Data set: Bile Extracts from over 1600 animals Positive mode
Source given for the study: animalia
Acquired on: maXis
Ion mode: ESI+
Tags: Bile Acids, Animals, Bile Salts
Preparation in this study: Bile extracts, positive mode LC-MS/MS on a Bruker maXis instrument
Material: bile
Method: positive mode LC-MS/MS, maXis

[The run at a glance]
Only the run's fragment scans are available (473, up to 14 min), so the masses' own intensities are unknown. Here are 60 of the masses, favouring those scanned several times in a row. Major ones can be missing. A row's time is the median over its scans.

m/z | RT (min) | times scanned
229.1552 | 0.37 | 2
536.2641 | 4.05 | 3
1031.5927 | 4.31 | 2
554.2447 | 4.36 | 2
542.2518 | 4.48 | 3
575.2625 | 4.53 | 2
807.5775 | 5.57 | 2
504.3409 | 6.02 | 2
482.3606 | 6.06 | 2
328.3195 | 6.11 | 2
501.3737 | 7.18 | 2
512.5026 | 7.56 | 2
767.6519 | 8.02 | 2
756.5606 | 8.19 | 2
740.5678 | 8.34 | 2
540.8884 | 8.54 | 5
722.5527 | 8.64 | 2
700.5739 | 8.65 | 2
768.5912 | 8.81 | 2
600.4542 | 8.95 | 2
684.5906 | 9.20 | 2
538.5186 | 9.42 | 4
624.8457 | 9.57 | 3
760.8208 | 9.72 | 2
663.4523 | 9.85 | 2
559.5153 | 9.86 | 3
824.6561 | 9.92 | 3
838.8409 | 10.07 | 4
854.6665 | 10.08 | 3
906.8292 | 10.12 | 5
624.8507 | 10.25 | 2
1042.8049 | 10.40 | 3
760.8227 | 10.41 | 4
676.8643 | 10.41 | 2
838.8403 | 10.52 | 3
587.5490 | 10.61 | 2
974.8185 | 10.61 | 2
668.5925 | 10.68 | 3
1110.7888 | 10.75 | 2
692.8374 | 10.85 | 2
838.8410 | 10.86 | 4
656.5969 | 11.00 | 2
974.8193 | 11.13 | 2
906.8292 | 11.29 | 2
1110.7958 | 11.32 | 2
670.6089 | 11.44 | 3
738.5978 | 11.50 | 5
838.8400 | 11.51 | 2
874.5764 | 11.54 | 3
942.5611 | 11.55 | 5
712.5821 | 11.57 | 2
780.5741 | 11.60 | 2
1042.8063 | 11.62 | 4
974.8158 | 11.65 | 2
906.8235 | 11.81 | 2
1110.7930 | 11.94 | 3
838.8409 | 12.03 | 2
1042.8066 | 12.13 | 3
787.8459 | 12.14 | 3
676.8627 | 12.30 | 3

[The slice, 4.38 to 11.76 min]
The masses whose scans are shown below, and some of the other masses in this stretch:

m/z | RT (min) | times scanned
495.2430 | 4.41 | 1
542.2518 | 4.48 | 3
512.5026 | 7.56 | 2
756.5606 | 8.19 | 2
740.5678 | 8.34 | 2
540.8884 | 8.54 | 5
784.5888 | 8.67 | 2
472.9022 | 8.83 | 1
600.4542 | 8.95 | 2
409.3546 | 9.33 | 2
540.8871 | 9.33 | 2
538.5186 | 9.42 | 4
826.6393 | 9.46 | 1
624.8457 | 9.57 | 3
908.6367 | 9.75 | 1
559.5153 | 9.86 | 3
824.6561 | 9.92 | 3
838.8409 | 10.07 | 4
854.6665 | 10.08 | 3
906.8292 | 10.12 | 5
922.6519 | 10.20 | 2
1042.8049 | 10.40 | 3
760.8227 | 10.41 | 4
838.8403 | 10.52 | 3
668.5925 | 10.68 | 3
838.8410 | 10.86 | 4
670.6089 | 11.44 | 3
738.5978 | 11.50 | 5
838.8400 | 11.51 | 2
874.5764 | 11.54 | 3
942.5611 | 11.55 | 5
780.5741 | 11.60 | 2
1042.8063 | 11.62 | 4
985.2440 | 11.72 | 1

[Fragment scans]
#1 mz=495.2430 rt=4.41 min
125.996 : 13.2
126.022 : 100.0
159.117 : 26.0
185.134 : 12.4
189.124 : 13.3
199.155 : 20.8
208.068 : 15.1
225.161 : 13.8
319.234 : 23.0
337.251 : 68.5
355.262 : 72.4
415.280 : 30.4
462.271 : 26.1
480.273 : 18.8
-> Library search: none. No confident formula. Precursor loses HPO3 to 415.280. Fragments with one fitting formula: 159.117 C12H15+.

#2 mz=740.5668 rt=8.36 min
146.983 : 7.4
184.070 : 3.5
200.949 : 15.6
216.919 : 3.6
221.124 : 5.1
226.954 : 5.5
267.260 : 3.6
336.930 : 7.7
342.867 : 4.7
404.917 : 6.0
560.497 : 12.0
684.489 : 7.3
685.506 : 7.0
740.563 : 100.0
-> Composition C40H79NNaO9+; not identified further. Another ion of the same compound would help confirm this.

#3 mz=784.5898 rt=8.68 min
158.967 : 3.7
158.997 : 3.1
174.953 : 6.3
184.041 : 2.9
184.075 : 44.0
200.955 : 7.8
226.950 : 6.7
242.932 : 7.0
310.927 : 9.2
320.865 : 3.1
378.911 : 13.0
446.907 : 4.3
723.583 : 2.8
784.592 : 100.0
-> Tentative composition C44H83NO8P+. This scan alone may not settle the call.

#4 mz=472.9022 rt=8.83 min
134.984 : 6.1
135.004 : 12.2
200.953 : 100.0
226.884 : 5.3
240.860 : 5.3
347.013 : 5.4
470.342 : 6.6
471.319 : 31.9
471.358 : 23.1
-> Reads as inorganic or metal-containing ion. (p = 0.80)

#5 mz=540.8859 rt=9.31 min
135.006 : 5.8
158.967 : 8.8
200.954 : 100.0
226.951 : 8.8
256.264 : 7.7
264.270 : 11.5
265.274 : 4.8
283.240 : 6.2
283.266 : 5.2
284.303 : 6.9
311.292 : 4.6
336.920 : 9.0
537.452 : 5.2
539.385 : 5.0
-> Reads as inorganic or metal-containing ion. (p = 0.80)

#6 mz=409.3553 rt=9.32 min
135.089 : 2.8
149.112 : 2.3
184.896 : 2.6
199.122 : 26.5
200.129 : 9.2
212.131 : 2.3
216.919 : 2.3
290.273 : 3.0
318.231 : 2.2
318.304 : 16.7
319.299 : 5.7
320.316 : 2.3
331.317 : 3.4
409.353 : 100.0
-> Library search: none. Candidate ion formulas, none certain: C28H45N2+ 0.15.

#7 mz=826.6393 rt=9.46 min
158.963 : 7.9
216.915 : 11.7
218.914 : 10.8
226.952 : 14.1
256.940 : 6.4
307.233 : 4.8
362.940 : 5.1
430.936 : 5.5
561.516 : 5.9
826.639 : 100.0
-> Tentative composition C45H89NNaO10+. Another ion of the same compound would help confirm this.

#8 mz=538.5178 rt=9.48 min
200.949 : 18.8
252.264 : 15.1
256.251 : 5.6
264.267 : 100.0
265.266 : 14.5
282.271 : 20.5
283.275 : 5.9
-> C34H68NO3+; most likely C34H67NO3 as [M+H]+. No structure assigned. (p = 0.93). Class: Sphingolipids. This scan alone may not settle the call.
Annotated peaks: 264.267: C18H34N+

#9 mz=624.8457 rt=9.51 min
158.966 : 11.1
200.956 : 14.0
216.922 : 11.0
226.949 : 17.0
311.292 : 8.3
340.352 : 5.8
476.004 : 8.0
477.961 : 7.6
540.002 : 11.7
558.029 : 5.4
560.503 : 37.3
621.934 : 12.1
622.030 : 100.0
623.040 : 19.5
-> Reads as inorganic or metal-containing ion. (p = 0.80)

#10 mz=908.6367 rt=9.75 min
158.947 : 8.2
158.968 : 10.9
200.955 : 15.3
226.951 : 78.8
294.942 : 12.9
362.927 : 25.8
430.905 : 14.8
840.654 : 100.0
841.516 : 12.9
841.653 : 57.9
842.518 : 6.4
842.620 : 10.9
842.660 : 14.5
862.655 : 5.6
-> Tentative composition C49H91NNaO12+. Another ion of the same compound would help confirm this. (p = 0.51)

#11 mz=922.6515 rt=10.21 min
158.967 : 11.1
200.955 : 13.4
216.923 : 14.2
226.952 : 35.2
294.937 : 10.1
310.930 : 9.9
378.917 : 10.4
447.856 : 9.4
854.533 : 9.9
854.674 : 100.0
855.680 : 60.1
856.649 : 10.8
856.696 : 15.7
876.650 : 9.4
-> Tentative composition C52H93NO10P+.

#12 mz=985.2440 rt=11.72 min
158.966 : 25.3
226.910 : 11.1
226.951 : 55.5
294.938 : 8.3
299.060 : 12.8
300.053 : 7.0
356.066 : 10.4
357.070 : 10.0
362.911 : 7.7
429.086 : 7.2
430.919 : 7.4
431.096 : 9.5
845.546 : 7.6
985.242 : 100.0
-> Reads as siloxane background ion. This scan alone may not settle the call. (p = 0.93)

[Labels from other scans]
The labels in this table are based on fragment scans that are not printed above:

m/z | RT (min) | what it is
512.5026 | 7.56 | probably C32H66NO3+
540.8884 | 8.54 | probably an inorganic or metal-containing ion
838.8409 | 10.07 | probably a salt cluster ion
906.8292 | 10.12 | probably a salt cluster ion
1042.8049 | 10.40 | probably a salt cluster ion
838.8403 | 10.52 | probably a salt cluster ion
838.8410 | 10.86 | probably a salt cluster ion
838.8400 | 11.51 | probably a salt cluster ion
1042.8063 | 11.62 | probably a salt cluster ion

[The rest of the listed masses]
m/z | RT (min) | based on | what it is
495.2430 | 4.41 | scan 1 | no label
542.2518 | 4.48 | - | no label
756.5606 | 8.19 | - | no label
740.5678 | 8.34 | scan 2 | probably C40H79NNaO9+
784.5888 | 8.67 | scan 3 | tentatively C44H83NO8P+
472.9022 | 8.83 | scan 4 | probably an inorganic or metal-containing ion
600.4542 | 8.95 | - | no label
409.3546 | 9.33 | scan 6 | no label
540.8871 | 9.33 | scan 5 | probably an inorganic or metal-containing ion
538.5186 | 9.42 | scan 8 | probably C34H67NO3 [M+H]+
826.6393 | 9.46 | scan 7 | tentatively C45H89NNaO10+
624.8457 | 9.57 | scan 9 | probably an inorganic or metal-containing ion
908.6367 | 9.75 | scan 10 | tentatively C49H91NNaO12+
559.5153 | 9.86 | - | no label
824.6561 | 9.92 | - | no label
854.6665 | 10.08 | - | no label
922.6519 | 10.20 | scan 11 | tentatively C52H93NO10P+
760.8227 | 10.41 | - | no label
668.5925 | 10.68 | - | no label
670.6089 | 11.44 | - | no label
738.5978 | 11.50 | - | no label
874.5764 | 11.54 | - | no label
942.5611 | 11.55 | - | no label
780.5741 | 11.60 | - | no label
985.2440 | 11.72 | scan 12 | probably a siloxane background ion